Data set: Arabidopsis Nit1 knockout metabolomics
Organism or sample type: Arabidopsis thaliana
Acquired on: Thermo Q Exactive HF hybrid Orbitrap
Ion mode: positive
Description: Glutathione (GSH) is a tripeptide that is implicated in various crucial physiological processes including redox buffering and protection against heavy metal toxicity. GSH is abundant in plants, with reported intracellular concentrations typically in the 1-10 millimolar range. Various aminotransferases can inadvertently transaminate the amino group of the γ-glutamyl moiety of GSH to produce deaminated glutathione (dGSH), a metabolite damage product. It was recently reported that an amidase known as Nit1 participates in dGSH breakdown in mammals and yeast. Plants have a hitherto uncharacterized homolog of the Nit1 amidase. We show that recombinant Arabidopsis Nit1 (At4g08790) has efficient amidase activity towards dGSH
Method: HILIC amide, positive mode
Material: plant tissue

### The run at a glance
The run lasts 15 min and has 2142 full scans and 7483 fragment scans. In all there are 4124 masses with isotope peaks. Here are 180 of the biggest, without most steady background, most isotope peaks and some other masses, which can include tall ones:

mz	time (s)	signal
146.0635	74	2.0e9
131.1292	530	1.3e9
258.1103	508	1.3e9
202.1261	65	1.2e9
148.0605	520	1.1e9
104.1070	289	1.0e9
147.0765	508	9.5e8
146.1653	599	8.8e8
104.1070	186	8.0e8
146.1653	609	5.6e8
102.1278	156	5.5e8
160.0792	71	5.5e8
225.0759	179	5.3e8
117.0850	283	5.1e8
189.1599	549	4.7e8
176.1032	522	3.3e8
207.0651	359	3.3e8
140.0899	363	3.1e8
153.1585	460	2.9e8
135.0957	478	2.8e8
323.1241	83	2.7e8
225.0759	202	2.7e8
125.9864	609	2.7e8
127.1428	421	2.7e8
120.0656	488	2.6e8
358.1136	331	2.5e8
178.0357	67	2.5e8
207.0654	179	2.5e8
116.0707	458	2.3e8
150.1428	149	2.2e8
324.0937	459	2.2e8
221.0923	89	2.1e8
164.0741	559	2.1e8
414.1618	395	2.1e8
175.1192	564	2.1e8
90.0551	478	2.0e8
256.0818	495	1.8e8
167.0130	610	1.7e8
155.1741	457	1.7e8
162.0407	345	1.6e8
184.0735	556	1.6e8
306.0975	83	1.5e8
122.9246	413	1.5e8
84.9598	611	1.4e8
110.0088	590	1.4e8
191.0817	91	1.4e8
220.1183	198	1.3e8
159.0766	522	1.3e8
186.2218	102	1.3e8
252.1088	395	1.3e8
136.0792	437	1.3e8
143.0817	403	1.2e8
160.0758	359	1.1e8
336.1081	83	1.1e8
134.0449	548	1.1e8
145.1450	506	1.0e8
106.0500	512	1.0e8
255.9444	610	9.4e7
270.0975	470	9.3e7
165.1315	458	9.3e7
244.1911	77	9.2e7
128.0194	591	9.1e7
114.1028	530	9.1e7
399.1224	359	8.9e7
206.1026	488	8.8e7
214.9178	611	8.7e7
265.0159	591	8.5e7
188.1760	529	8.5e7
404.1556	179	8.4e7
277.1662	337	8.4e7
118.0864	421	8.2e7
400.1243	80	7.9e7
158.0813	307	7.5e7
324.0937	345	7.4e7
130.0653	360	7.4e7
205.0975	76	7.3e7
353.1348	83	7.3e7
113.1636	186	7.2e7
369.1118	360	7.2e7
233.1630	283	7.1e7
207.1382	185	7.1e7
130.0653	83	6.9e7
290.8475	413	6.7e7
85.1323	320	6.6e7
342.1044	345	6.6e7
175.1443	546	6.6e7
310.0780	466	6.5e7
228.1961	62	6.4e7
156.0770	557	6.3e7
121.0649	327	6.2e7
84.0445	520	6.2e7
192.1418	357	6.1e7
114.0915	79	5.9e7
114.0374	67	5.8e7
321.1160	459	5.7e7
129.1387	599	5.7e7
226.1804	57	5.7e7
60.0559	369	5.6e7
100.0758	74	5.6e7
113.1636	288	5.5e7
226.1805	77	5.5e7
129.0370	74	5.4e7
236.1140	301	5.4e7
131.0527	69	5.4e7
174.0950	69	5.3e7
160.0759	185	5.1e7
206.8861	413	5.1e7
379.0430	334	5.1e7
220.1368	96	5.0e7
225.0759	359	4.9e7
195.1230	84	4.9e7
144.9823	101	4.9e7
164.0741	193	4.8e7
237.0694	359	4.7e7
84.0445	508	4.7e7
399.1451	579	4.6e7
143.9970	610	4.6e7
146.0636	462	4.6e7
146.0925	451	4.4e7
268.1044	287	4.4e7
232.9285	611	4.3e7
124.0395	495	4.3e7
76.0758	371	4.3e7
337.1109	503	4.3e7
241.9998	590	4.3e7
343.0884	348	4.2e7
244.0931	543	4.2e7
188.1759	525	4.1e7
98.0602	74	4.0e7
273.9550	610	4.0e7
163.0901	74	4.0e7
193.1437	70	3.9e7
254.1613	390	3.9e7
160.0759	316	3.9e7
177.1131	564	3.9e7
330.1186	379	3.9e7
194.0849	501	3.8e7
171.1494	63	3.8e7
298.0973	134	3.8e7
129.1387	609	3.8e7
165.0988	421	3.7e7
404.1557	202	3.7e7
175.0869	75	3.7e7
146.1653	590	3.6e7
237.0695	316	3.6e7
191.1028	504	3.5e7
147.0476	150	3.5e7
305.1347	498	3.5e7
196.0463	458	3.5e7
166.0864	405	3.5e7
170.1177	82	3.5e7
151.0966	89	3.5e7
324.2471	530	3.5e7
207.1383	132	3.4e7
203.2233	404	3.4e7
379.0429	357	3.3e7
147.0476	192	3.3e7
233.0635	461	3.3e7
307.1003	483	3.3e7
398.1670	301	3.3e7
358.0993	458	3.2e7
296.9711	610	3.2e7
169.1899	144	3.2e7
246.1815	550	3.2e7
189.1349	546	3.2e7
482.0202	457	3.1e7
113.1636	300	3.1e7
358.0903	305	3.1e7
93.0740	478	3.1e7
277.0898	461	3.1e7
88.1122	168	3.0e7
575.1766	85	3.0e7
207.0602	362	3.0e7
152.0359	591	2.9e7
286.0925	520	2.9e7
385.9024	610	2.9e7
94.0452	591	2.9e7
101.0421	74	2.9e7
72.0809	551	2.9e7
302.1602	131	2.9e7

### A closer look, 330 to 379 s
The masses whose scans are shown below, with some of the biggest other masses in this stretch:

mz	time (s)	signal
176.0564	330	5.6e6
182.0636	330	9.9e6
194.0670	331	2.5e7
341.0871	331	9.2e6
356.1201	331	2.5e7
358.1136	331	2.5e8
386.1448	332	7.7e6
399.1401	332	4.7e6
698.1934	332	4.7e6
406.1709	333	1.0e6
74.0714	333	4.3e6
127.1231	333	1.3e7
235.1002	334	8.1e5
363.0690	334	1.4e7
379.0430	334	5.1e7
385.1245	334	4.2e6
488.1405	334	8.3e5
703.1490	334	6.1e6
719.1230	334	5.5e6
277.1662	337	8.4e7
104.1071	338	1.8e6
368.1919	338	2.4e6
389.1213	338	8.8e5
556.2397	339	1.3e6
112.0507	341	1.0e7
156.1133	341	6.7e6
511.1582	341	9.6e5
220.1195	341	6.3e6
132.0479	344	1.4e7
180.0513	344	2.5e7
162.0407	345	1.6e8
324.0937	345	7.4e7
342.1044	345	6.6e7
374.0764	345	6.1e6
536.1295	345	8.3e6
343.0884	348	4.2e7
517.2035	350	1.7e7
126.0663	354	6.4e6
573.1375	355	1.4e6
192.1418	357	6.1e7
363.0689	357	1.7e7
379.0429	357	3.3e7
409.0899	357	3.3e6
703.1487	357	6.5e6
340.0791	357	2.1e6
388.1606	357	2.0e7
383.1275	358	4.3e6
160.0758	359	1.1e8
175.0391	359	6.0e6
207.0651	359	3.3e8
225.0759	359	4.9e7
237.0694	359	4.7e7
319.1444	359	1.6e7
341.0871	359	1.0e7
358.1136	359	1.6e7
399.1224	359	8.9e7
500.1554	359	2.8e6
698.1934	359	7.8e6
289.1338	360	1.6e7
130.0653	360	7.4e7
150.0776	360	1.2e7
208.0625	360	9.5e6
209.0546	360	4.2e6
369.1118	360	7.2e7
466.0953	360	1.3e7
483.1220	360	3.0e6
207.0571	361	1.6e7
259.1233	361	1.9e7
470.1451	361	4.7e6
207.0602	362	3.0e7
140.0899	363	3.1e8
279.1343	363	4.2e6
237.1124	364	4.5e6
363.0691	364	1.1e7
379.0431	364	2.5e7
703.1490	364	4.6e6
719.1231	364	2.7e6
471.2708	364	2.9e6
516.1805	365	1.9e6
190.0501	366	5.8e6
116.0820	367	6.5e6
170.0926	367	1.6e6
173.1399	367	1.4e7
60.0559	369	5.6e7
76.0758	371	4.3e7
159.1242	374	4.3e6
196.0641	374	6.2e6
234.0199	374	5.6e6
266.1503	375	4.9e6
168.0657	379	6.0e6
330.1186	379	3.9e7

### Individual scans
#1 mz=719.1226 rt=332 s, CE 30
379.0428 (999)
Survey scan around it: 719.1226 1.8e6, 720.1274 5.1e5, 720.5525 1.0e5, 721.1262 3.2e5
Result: Likely formula C30H32O18 ([M+K]+, ion C30H32KO18+). This ion alone may not settle the call.
Fragment ions:
- m/z 379.0428 C15H16KO9+

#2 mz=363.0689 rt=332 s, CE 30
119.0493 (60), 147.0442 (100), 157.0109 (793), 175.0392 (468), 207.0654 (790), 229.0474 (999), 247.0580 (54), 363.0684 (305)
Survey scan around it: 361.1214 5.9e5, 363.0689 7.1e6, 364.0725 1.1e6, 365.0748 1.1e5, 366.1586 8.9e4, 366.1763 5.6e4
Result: Likely Sinapoyl malate, COc1cc(C=CC(=O)OC(CC(=O)O)C(=O)O)cc(OC)c1O (C15H16O9, [M+Na]+).
Fragment ions:
- m/z 119.0493 C8H7O+
- m/z 147.0442 C9H7O2+ coumaroyl acylium
- m/z 157.0109 C4H6NaO5+
- m/z 175.0392 C10H7O3+ loss of C5H9NaO6
- m/z 207.0654 C11H11O4+ from *C(=O)C=Cc1cc(OC)c(O)c(OC)c1
- m/z 229.0474 C11H10NaO4+ loss of C4H6O5
- m/z 247.0580 C11H12NaO5+ loss of C4H4O4
- m/z 363.0684 precursor
Candidates for C15H16O9 [M+Na]+, with the chance of each:
- Sinapoyl malate, COc1cc(C=CC(=O)OC(CC(=O)O)C(=O)O)cc(OC)c1O (0.83)
- something else (0.17)

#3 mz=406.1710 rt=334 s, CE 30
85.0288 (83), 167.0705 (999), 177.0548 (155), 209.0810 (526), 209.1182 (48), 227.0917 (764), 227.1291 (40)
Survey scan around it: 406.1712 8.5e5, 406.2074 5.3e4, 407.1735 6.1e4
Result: The ion is C17H28NO10+.
Fragment ions:
- m/z 85.0288 C4H5O2+
- m/z 167.0705 C9H11O3+
- m/z 177.0548 C10H9O3+
- m/z 209.0810 C11H13O4+ loss of C6H15NO6
- m/z 209.1182 C12H17O3+ loss of C5H11NO7
- m/z 227.0917 C11H15O5+ loss of C6H13NO5

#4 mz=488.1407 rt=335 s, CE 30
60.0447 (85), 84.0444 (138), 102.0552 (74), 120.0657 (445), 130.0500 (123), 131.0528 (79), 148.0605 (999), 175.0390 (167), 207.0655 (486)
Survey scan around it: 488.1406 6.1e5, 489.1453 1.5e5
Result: Formula only (level 4): ion C20H26NO13+; adduct uncertain.
Fragment ions:
- m/z 175.0390 C10H7O3+
- m/z 207.0655 C11H11O4+

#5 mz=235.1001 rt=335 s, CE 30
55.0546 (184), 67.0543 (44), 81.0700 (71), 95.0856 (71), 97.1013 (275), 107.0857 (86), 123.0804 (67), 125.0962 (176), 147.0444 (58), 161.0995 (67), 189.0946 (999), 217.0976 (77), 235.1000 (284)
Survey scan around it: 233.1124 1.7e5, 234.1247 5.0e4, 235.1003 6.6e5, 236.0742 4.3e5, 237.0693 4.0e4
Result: Likely formula C10H18O4S ([M+H]+, ion C10H19O4S+).
Fragment ions:
- m/z 55.0546 C4H7+ loss of C6H12O4S
- m/z 67.0543 C5H7+ loss of C5H12O4S
- m/z 81.0700 C6H9+ loss of C4H10O4S
- m/z 95.0856 C7H11+ loss of C3H8O4S
- m/z 97.1013 C7H13+ loss of C3H6O4S
- m/z 107.0857 C8H11+
- m/z 123.0804 C8H11O+
- m/z 125.0962 C8H13O+ loss of C2H6O3S
- m/z 161.0995 C8H17OS+ loss of C2H2O3
- m/z 189.0946 C9H17O2S+ loss of CH2O2
- m/z 235.1000 precursor

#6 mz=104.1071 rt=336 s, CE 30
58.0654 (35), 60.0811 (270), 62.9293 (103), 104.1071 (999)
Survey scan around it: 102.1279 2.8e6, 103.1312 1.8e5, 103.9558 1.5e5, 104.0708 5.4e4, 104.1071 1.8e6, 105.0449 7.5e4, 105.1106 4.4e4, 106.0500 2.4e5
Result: [M]+ of C5H14NO; probably Choline, C[N+](C)(C)CCO or a near isomer.
Fragment ions:
- m/z 58.0654 C3H8N+ loss of C2H6O
- m/z 60.0811 C3H10N+ loss of C2H4O
- m/z 104.1071 precursor
Candidates for C5H14NO [M]+, with the chance of each:
- Choline, C[N+](C)(C)CCO (0.46)
- something else (0.54)

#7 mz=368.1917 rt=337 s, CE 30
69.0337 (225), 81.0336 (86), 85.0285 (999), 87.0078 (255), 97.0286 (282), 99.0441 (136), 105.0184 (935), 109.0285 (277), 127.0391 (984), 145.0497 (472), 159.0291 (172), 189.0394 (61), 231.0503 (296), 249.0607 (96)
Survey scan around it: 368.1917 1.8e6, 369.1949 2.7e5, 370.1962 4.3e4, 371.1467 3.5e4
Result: Likely formula C15H26O9 ([M+NH4]+, ion C15H30NO9+).
Fragment ions:
- m/z 69.0337 C4H5O+
- m/z 81.0336 C5H5O+
- m/z 85.0285 C4H5O2+
- m/z 87.0078 C3H3O3+
- m/z 97.0286 C5H5O2+
- m/z 99.0441 C5H7O2+
- m/z 105.0184 C3H5O4+
- m/z 109.0285 C6H5O2+
- m/z 127.0391 C6H7O3+
- m/z 145.0497 C6H9O4+
- m/z 159.0291 C6H7O5+
- m/z 189.0394 C7H9O6+
Candidates for C15H26O9 [M+NH4]+, with the chance of each:
- CCCCCCOC1OC(COC(=O)CC(=O)O)C(O)C(O)C1O (in silico) (0.18)
- something else (0.82)

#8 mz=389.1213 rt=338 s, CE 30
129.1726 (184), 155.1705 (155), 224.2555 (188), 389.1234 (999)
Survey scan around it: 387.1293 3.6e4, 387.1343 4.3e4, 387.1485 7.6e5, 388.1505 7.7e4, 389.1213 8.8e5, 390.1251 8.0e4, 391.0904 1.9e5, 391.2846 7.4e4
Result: Comes out with scan 7, and the two masses fit one molecule, C15H26O9, as [M+NH4]+ there and [M+K]+ here. So this ion is probably C15H26KO9+.

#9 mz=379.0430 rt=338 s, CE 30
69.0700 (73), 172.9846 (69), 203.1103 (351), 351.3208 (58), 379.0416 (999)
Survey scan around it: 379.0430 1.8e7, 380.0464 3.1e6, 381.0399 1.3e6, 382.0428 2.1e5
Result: Appears at about the same time as scan 2, and the two masses fit one molecule, C15H16O9, as [M+Na]+ there and [M+K]+ here. So this ion is probably C15H16KO9+.

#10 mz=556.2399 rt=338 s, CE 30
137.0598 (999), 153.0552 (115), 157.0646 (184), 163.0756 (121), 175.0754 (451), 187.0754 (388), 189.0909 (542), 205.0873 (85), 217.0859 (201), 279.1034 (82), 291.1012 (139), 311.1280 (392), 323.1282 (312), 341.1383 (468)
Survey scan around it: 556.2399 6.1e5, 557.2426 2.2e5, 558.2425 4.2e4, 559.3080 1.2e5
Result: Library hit: COc1cc(C(O)C2COC(c3ccc(OC4OC(CO)C(O)C(O)C4O)c(OC)c3)C2CO)ccc1O; C26H34O12; [M+NH4]+. Isomers are not excluded.
Fragment ions:
- m/z 137.0598 C8H9O2+
- m/z 153.0552 C8H9O3+
- m/z 157.0646 C11H9O+
- m/z 163.0756 C10H11O2+
- m/z 175.0754 C11H11O2+
- m/z 187.0754 C12H11O2+
- m/z 189.0909 C12H13O2+
- m/z 217.0859 C13H13O3+
- m/z 291.1012 C19H15O3+

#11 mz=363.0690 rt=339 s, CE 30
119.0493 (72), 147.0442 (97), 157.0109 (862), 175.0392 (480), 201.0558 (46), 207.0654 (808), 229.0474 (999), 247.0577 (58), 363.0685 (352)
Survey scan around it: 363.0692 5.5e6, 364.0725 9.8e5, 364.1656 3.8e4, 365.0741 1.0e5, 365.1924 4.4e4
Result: Likely Sinapoyl malate, COc1cc(C=CC(=O)OC(CC(=O)O)C(=O)O)cc(OC)c1O (C15H16O9, [M+Na]+).
Fragment ions:
- m/z 119.0493 C8H7O+
- m/z 147.0442 C9H7O2+ coumaroyl acylium
- m/z 157.0109 C4H6NaO5+
- m/z 175.0392 C10H7O3+ loss of C5H9NaO6
- m/z 201.0558 C12H9O3+ loss of C3H7NaO6
- m/z 207.0654 C11H11O4+ from *C(=O)C=Cc1cc(OC)c(O)c(OC)c1
- m/z 229.0474 C11H10NaO4+ loss of C4H6O5
- m/z 247.0577 C11H12NaO5+ loss of C4H4O4
- m/z 363.0685 precursor
Candidates for C15H16O9 [M+Na]+, with the chance of each:
- Sinapoyl malate, COc1cc(C=CC(=O)OC(CC(=O)O)C(=O)O)cc(OC)c1O (0.83)
- something else (0.17)

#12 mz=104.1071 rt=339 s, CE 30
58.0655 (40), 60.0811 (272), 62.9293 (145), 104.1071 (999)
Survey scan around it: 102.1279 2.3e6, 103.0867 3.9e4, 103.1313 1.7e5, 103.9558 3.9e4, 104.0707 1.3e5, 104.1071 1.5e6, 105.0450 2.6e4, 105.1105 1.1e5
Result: Likely Choline, C[N+](C)(C)CCO (C5H14NO, [M]+). Class: Organonitrogen compounds.
Fragment ions:
- m/z 58.0655 C3H8N+ dimethyliminium
- m/z 60.0811 C3H10N+ protonated trimethylamine
- m/z 104.1071 precursor
Candidates for C5H14NO [M]+, with the chance of each:
- Choline, C[N+](C)(C)CCO (0.89)
- something else (0.11)

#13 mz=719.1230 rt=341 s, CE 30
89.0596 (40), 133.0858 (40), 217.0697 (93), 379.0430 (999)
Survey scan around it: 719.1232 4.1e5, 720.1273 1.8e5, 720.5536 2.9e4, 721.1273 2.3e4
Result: Comes out with scan 2, and together they fit one molecule, C15H16O9, as [M+Na]+ there and [2M+K]+ here. So this ion is probably C30H32KO18+.
Fragment ions:
- m/z 89.0596 C4H9O2+
- m/z 133.0858 C6H13O3+
- m/z 379.0430 C15H16KO9+

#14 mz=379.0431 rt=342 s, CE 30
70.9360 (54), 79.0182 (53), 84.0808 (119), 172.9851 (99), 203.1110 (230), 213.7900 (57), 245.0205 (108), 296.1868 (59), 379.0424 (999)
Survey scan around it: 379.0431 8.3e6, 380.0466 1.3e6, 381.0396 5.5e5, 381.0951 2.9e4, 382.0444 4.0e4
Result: Elutes with scan 2, and the two masses fit one molecule, C15H16O9, as [M+Na]+ there and [M+K]+ here. Going by this scan only: Fragments with one fitting formula: 84.0808 C5H10N+, 79.0182 C5H3O+. Commonly read as 84.0808 (lysine or pipecolate immonium), though other structures fit.

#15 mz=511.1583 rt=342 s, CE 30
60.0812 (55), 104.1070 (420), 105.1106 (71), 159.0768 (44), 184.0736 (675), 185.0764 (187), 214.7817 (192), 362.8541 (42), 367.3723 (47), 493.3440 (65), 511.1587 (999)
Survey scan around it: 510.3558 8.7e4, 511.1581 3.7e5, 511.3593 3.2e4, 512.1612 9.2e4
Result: Fragments with one fitting formula: 159.0768 C6H11N2O3+, 104.1070 C5H14NO+, 60.0812 C3H10N+. Commonly read as 104.1070 (choline), though other structures fit.

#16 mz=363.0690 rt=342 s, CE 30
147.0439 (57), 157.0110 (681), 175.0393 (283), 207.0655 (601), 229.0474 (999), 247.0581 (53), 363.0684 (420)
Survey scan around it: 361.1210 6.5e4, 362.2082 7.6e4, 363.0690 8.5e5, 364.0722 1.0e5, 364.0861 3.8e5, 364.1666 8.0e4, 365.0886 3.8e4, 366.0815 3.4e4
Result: Likely Sinapoyl malate, COc1cc(C=CC(=O)OC(CC(=O)O)C(=O)O)cc(OC)c1O (C15H16O9, [M+Na]+).
Fragment ions:
- m/z 147.0439 C9H7O2+ coumaroyl acylium
- m/z 157.0110 C4H6NaO5+
- m/z 175.0393 C10H7O3+ loss of C5H9NaO6
- m/z 207.0655 C11H11O4+ from *C(=O)C=Cc1cc(OC)c(O)c(OC)c1
- m/z 229.0474 C11H10NaO4+ loss of C4H6O5
- m/z 247.0581 C11H12NaO5+ loss of C4H4O4
- m/z 363.0684 precursor
Candidates for C15H16O9 [M+Na]+, with the chance of each:
- Sinapoyl malate, COc1cc(C=CC(=O)OC(CC(=O)O)C(=O)O)cc(OC)c1O (0.83)
- something else (0.17)

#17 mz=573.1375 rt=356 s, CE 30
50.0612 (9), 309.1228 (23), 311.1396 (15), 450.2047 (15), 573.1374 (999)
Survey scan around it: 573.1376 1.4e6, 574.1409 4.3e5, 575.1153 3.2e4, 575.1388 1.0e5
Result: The ion is C26H30KO12+. This ion alone may not settle the call.

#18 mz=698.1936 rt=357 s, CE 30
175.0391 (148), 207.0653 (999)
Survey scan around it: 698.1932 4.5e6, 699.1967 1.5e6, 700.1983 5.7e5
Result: Likely formula C30H32O18 ([M+NH4]+, ion C30H36NO18+).
Fragment ions:
- m/z 175.0391 C10H7O3+
- m/z 207.0653 C11H11O4+

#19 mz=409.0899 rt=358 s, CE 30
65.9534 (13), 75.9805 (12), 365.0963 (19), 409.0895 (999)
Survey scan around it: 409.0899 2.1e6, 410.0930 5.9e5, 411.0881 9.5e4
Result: The ion is C17H22KO9+. This ion alone may not settle the call.

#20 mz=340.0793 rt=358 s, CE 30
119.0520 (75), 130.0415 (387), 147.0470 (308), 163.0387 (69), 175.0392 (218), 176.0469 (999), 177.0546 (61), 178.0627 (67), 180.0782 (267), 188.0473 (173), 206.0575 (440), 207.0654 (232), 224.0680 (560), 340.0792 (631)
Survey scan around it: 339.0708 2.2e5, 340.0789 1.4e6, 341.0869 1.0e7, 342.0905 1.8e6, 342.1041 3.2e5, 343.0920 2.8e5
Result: Formula candidates: C16H13F3NO4+, score 0.46.

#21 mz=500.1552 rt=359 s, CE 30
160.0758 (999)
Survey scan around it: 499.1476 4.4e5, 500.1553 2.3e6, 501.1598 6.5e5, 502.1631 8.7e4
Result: Formula candidates: C25H26NO10+, score 0.72.

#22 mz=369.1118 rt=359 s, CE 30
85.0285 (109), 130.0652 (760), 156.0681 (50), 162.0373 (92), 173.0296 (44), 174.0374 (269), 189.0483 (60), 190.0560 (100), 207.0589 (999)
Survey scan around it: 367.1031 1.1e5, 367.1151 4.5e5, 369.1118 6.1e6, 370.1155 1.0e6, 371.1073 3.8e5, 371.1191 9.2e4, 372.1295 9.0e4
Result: Likely 3-Indolylmethyldesulfoglucosinolate, OCC1OC(SC(Cc2c[nH]c3ccccc23)=NO)C(O)C(O)C1O (C16H20N2O6S, [M+H]+).
Fragment ions:
- m/z 85.0285 C4H5O2+
- m/z 130.0652 C9H8N+ indolylmethyl (quinolinium)
- m/z 162.0373 C9H8NS+
- m/z 174.0374 C10H8NS+ loss of C6H13NO6
- m/z 189.0483 C10H9N2S+ loss of C6H12O6
- m/z 207.0589 C10H11N2OS+ from *SC(Cc1c[nH]c2ccccc12)=NO
Candidates for C16H20N2O6S [M+H]+, with the chance of each:
- 3-Indolylmethyldesulfoglucosinolate, OCC1OC(SC(Cc2c[nH]c3ccccc23)=NO)C(O)C(O)C1O (0.78)
- something else (0.22)

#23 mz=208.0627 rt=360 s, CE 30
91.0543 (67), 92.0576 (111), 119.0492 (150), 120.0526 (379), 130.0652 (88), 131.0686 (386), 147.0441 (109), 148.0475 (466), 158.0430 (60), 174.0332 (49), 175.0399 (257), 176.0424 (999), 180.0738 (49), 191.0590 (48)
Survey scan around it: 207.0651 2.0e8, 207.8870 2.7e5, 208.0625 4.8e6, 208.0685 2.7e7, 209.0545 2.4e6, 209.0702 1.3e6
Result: Fragments with one fitting formula: 130.0652 C9H8N+, 91.0543 C7H7+. The spectrum may be mixed.

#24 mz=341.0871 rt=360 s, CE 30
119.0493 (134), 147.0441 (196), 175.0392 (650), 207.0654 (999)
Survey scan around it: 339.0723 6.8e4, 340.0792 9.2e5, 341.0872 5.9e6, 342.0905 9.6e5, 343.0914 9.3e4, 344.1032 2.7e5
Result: Level 3: C15H16O9 | [M+H]+ | Sinapoyl malate or isomer | COc1cc(C=CC(=O)OC(CC(=O)O)C(=O)O)cc(OC)c1O.
Fragment ions:
- m/z 119.0493 C8H7O+
- m/z 147.0441 C9H7O2+ loss of C6H10O7
- m/z 175.0392 C10H7O3+ loss of C5H10O6
- m/z 207.0654 C11H11O4+ loss of C4H6O5

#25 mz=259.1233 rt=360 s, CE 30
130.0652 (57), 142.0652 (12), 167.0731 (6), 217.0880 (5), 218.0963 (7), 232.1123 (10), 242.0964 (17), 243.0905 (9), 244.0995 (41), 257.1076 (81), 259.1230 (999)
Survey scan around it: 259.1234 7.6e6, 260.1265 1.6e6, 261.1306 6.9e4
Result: The ion is C18H15N2+.
Fragment ions:
- m/z 130.0652 C9H8N+ loss of C9H7N
- m/z 142.0652 C10H8N+ loss of C8H7N
- m/z 218.0963 C16H12N+ loss of C2H3N
- m/z 232.1123 C17H14N+ loss of HCN
- m/z 242.0964 C18H12N+ loss of NH3
- m/z 244.0995 C17H12N2+•
- m/z 259.1230 precursor

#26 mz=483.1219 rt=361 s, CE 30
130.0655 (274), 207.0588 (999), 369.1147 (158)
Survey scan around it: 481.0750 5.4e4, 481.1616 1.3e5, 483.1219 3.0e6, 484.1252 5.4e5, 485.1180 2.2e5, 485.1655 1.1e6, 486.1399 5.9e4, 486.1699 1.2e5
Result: Ion formula probably C16H27N4O9S2+.
Fragment ions:
- m/z 130.0655 C9H8N+
- m/z 207.0588 C10H11N2OS+
- m/z 369.1147 C13H25N2O6S2+ loss of C3H2N2O3

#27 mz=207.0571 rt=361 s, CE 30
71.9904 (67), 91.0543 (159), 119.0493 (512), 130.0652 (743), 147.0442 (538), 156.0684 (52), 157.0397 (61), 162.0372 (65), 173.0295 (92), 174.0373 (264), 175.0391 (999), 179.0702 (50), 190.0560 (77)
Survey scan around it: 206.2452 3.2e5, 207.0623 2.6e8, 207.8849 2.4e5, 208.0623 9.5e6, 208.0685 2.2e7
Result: Fragments with one fitting formula: 130.0652 C9H8N+, 91.0543 C7H7+. Commonly read as 130.0652 (indole methylene), 91.0543 (benzyl or tropylium), though other structures fit. The spectrum may be mixed.

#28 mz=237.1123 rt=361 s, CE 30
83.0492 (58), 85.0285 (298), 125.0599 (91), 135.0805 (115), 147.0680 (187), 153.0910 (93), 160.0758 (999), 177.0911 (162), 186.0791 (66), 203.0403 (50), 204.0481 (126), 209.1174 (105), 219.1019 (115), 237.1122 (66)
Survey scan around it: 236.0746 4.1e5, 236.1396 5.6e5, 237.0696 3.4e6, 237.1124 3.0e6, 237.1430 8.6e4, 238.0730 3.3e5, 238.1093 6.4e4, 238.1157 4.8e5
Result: Likely formula C13H16O4 ([M+H]+, ion C13H17O4+). Some main peaks are unassigned, so the spectrum may be mixed. The spectrum may be mixed.

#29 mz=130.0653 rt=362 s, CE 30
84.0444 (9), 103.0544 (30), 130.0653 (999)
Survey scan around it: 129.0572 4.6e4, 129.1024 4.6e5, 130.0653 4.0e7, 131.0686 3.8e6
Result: Comes out with scan 22, whose fragments include this mass, so it may be a piece formed before the scan. Going by this scan only: The ion is C9H8N+. This scan alone may not settle the call.
Fragment ions:
- m/z 103.0544 C8H7+ loss of HCN
- m/z 130.0653 precursor

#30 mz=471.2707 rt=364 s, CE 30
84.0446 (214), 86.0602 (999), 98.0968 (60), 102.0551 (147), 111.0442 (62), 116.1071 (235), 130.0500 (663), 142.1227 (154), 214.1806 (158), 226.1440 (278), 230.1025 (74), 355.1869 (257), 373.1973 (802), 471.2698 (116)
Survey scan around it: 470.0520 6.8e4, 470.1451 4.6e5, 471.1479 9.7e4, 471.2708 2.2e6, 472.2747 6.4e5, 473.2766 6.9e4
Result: Likely formula C23H38N2O8 ([M+H]+, ion C23H39N2O8+). Class: Carboxylic acids and derivatives.
Fragment ions:
- m/z 84.0446 C4H6NO+
- m/z 86.0602 C4H8NO+
- m/z 98.0968 C6H12N+
- m/z 102.0551 C4H8NO2+
- m/z 111.0442 C6H7O2+
- m/z 116.1071 C6H14NO+
- m/z 130.0500 C5H8NO3+
- m/z 142.1227 C8H16NO+
- m/z 214.1806 C12H24NO2+
- m/z 226.1440 C12H20NO3+
- m/z 230.1025 C10H16NO5+
- m/z 355.1869 C17H27N2O6+ loss of C6H12O2
- m/z 373.1973 C17H29N2O7+ loss of C6H10O
- m/z 471.2698 precursor

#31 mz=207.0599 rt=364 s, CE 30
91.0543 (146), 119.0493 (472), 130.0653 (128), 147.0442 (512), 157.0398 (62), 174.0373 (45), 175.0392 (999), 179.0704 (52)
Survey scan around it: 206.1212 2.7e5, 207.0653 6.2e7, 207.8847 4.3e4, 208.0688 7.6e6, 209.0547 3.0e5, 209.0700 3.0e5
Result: Fragments with one fitting formula: 130.0653 C9H8N+, 91.0543 C7H7+. The spectrum may be mixed.

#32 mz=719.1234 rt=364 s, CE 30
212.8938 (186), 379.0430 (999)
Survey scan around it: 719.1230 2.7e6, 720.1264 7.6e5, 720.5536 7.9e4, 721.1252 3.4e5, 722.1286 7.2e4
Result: Likely formula C30H32O18 ([M+K]+, ion C30H32KO18+). This ion alone may not settle the call.
Fragment ions:
- m/z 379.0430 C15H16KO9+

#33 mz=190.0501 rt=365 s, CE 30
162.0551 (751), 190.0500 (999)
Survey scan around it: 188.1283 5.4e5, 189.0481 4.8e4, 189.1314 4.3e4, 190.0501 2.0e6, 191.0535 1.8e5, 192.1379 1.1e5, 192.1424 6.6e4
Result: [M+H]+ of C10H7NO3; best candidate, uncertain: Kynurenic acid, O=C(O)c1cc(=O)c2ccccc2[nH]1.
Fragment ions:
- m/z 162.0551 C9H8NO2+ loss of CO
- m/z 190.0500 precursor
Candidates for C10H7NO3 [M+H]+, with the chance of each:
- Kynurenic acid, O=C(O)c1cc(=O)c2ccccc2[nH]1 (0.52)
- 8-hydroxy-2-quinolinecarboxylic acid, O=C(O)c1ccc2cccc(O)c2n1 (0.10)
- something else (0.38)

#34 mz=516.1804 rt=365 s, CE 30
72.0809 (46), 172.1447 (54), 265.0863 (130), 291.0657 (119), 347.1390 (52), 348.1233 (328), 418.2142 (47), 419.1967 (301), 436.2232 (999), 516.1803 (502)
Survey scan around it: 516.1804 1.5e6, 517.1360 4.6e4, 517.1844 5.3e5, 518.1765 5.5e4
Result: Tentatively cadabicine sulfate, O=C1C=Cc2ccc(OS(=O)(=O)O)c(c2)Oc2ccc(cc2)C=CC(=O)NCCCNCCCCN1 or a related isomer (C25H29N3O7S, [M+H]+). Class: Macrolactams.
Fragment ions:
- m/z 72.0809 C4H10N+
- m/z 172.1447 C8H18N3O+
- m/z 347.1390 C21H19N2O3+ loss of C4H11NO4S
- m/z 418.2142 C25H28N3O3+ loss of H2O4S
- m/z 419.1967 C25H27N2O4+ loss of H3NO3S
- m/z 436.2232 C25H30N3O4+ loss of SO3
- m/z 516.1803 precursor
Candidates for C25H29N3O7S [M+H]+, with the chance of each:
- cadabicine sulfate, O=C1C=Cc2ccc(OS(=O)(=O)O)c(c2)Oc2ccc(cc2)C=CC(=O)NCCCNCCCCN1 (0.33)
- O=C1C=Cc2ccc(cc2)Oc2cc(ccc2OS(=O)(=O)O)C=CC(=O)NCCCNCCCCN1 (in silico) (0.05)
- something else (0.62)

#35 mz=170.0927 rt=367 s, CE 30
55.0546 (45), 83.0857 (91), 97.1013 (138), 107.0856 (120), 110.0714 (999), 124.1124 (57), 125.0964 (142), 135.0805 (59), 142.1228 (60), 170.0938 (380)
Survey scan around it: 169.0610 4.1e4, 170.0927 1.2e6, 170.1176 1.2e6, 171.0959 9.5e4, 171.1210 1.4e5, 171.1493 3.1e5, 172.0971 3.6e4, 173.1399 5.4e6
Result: Likely Histidine methyl ester, COC(=O)C(N)Cc1c[nH]cn1 (C7H11N3O2, [M+H]+). The spectrum may be mixed.
Fragment ions:
- m/z 55.0546 C4H7+ loss of C3H5N3O2
- m/z 83.0857 C6H11+ loss of CHN3O2
- m/z 110.0714 C5H8N3+ histidine immonium
- m/z 170.0938 precursor
Candidates for C7H11N3O2 [M+H]+, with the chance of each:
- Histidine methyl ester, COC(=O)C(N)Cc1c[nH]cn1 (0.78)
- something else (0.22)

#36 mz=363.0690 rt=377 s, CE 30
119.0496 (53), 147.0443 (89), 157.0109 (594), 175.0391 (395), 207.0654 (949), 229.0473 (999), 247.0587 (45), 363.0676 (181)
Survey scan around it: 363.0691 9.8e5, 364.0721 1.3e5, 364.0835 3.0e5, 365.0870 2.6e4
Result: Likely Sinapoyl malate, COc1cc(C=CC(=O)OC(CC(=O)O)C(=O)O)cc(OC)c1O (C15H16O9, [M+Na]+).
Fragment ions:
- m/z 119.0496 C8H7O+
- m/z 147.0443 C9H7O2+ coumaroyl acylium
- m/z 157.0109 C4H6NaO5+
- m/z 175.0391 C10H7O3+ loss of C5H9NaO6
- m/z 207.0654 C11H11O4+ from *C(=O)C=Cc1cc(OC)c(O)c(OC)c1
- m/z 229.0473 C11H10NaO4+ loss of C4H6O5
- m/z 247.0587 C11H12NaO5+ loss of C4H4O4
- m/z 363.0676 precursor
Candidates for C15H16O9 [M+Na]+, with the chance of each:
- Sinapoyl malate, COc1cc(C=CC(=O)OC(CC(=O)O)C(=O)O)cc(OC)c1O (0.83)
- something else (0.17)

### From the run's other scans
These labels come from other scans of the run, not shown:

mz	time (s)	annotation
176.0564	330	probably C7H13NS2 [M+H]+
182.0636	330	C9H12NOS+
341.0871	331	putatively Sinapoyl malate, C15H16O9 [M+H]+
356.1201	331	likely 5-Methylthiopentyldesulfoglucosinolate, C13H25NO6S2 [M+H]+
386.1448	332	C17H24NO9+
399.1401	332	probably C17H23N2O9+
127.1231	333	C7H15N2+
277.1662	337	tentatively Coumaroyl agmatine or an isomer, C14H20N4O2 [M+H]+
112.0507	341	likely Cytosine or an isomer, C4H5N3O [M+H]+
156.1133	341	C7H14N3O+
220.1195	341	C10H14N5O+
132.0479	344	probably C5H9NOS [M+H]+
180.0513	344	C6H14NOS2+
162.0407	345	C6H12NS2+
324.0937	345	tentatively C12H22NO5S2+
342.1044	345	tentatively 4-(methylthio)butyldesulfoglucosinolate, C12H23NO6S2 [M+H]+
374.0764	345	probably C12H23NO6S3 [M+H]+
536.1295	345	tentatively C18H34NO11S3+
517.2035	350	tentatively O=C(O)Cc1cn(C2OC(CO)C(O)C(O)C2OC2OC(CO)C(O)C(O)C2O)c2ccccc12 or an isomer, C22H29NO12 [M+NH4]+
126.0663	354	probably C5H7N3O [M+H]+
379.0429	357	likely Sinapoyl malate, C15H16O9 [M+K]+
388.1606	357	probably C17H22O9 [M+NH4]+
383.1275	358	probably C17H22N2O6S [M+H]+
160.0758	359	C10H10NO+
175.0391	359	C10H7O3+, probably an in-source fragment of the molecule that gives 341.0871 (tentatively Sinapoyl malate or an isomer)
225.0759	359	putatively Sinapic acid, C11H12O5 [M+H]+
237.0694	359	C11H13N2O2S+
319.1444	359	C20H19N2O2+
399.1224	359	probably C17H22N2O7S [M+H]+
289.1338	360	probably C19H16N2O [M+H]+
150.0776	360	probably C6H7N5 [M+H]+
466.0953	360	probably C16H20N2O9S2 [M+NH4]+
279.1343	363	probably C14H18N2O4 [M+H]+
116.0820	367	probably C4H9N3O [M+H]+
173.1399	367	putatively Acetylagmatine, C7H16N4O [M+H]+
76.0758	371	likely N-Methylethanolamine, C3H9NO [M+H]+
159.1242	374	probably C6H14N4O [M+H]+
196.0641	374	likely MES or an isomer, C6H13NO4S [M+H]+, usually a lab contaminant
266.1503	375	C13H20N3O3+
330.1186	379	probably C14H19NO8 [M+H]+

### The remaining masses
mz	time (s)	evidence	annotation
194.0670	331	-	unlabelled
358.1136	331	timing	probably [M+NH4]+ of the molecule that gives 341.0871 (putatively Sinapoyl malate)
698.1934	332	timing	probably [2M+NH4]+ of the molecule that gives 341.0871 (putatively Sinapoyl malate)
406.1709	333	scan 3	C17H28NO10+
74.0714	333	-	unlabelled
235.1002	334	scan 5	probably C10H18O4S [M+H]+
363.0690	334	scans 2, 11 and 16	likely Sinapoyl malate, C15H16O9 [M+Na]+
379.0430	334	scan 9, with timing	probably [M+K]+ of the molecule that gives 363.0690 (likely Sinapoyl malate)
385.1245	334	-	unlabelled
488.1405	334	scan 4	C20H26NO13+
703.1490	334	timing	probably [2M+Na]+ of the molecule that gives 363.0690 (likely Sinapoyl malate)
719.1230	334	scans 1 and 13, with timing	probably [2M+K]+ of the molecule that gives 363.0690 (likely Sinapoyl malate)
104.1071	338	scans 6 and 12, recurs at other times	likely Choline or an isomer, C5H14NO [M]+ (perhaps background, or a peak's tail)
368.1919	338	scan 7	probably C15H26O9 [M+NH4]+
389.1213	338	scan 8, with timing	probably [M+K]+ of the molecule that gives 368.1919 (C15H26O9)
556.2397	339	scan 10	putatively COc1cc(C(O)C2COC(c3ccc(OC4OC(CO)C(O)C(O)C4O)c(OC)c3)C2CO)ccc1O or an isomer, C26H34O12 [M+NH4]+
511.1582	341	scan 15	unlabelled
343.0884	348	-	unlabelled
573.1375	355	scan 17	probably C26H30KO12+
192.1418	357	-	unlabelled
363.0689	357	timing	probably [M+Na]+ of the molecule that gives 379.0429 (likely Sinapoyl malate)
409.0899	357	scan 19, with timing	probably [M+K]+ of the molecule that gives 388.1606 (C17H22O9)
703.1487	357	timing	probably [2M+Na]+ of the molecule that gives 379.0429 (likely Sinapoyl malate)
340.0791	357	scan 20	unlabelled
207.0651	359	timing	probably [M+H-H2O]+ of the molecule that gives 225.0759 (putatively Sinapic acid)
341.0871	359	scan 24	tentatively Sinapoyl malate or an isomer, C15H16O9 [M+H]+
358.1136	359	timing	probably [M+NH4]+ of the molecule that gives 341.0871 (tentatively Sinapoyl malate or an isomer)
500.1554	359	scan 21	unlabelled
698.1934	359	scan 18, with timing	probably [2M+NH4]+ of the molecule that gives 341.0871 (tentatively Sinapoyl malate or an isomer)
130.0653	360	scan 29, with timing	C9H8N+, probably an in-source fragment of the molecule that gives 369.1118 (likely 3-Indolylmethyldesulfoglucosinolate)
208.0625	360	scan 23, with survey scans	probably an isotope peak of 207.0651
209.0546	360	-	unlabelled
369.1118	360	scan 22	likely 3-Indolylmethyldesulfoglucosinolate, C16H20N2O6S [M+H]+
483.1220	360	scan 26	tentatively C16H27N4O9S2+
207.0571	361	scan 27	unlabelled
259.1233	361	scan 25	C18H15N2+
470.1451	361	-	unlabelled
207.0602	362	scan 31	unlabelled
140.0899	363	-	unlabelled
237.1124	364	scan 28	probably C13H16O4 [M+H]+ (the spectrum may be mixed)
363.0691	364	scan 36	likely Sinapoyl malate, C15H16O9 [M+Na]+
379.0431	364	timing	probably [M+K]+ of the molecule that gives 363.0691 (likely Sinapoyl malate)
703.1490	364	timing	probably [2M+Na]+ of the molecule that gives 363.0691 (likely Sinapoyl malate)
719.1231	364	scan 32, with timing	probably [2M+K]+ of the molecule that gives 363.0691 (likely Sinapoyl malate)
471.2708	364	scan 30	probably C23H38N2O8 [M+H]+
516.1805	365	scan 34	tentatively cadabicine sulfate or an isomer, C25H29N3O7S [M+H]+
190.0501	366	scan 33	tentatively Kynurenic acid, C10H7NO3 [M+H]+
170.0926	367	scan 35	likely Histidine methyl ester, C7H11N3O2 [M+H]+ (the spectrum may be mixed)
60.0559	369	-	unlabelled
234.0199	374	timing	probably [M+K]+ of the molecule that gives 196.0641 (likely MES or an isomer), usually a lab contaminant
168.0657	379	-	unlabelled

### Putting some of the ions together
- At 331 s, 3 masses probably come from one molecule, putatively Sinapoyl malate (C15H16O9): 341.0871 [M+H]+, 358.1136 [M+NH4]+ and 698.1934 [2M+NH4]+.
- At 334 s, 4 masses probably come from one molecule, likely Sinapoyl malate (C15H16O9): 363.0690 [M+Na]+, 379.0430 [M+K]+, 703.1490 [2M+Na]+ and 719.1230 [2M+K]+.
- At 338 s, 2 masses probably come from one molecule, C15H26O9: 368.1919 [M+NH4]+ and 389.1213 [M+K]+.
- At 357 s, 3 masses probably come from one molecule, likely Sinapoyl malate (C15H16O9): 379.0429 [M+K]+, 363.0689 [M+Na]+ and 703.1487 [2M+Na]+.
- At 357 s, 2 masses probably come from one molecule, C17H22O9: 388.1606 [M+NH4]+ and 409.0899 [M+K]+.
- At 359 s, 2 masses probably come from one molecule, putatively Sinapic acid (C11H12O5): 225.0759 [M+H]+ and 207.0651 [M+H-H2O]+.
- At 359 s, 4 masses probably come from one molecule, tentatively Sinapoyl malate or an isomer (C15H16O9): 341.0871 [M+H]+, 358.1136 [M+NH4]+, 698.1934 [2M+NH4]+ and 175.0391 fragment.
- At 360 s, 2 masses probably come from one molecule, likely 3-Indolylmethyldesulfoglucosinolate (C16H20N2O6S): 369.1118 [M+H]+ and 130.0653 fragment.
- At 364 s, 4 masses probably come from one molecule, likely Sinapoyl malate (C15H16O9): 363.0691 [M+Na]+, 379.0431 [M+K]+, 703.1490 [2M+Na]+ and 719.1231 [2M+K]+.
- At 374 s, 2 masses probably come from one molecule, likely MES or an isomer (C6H13NO4S), usually a lab contaminant: 196.0641 [M+H]+ and 234.0199 [M+K]+.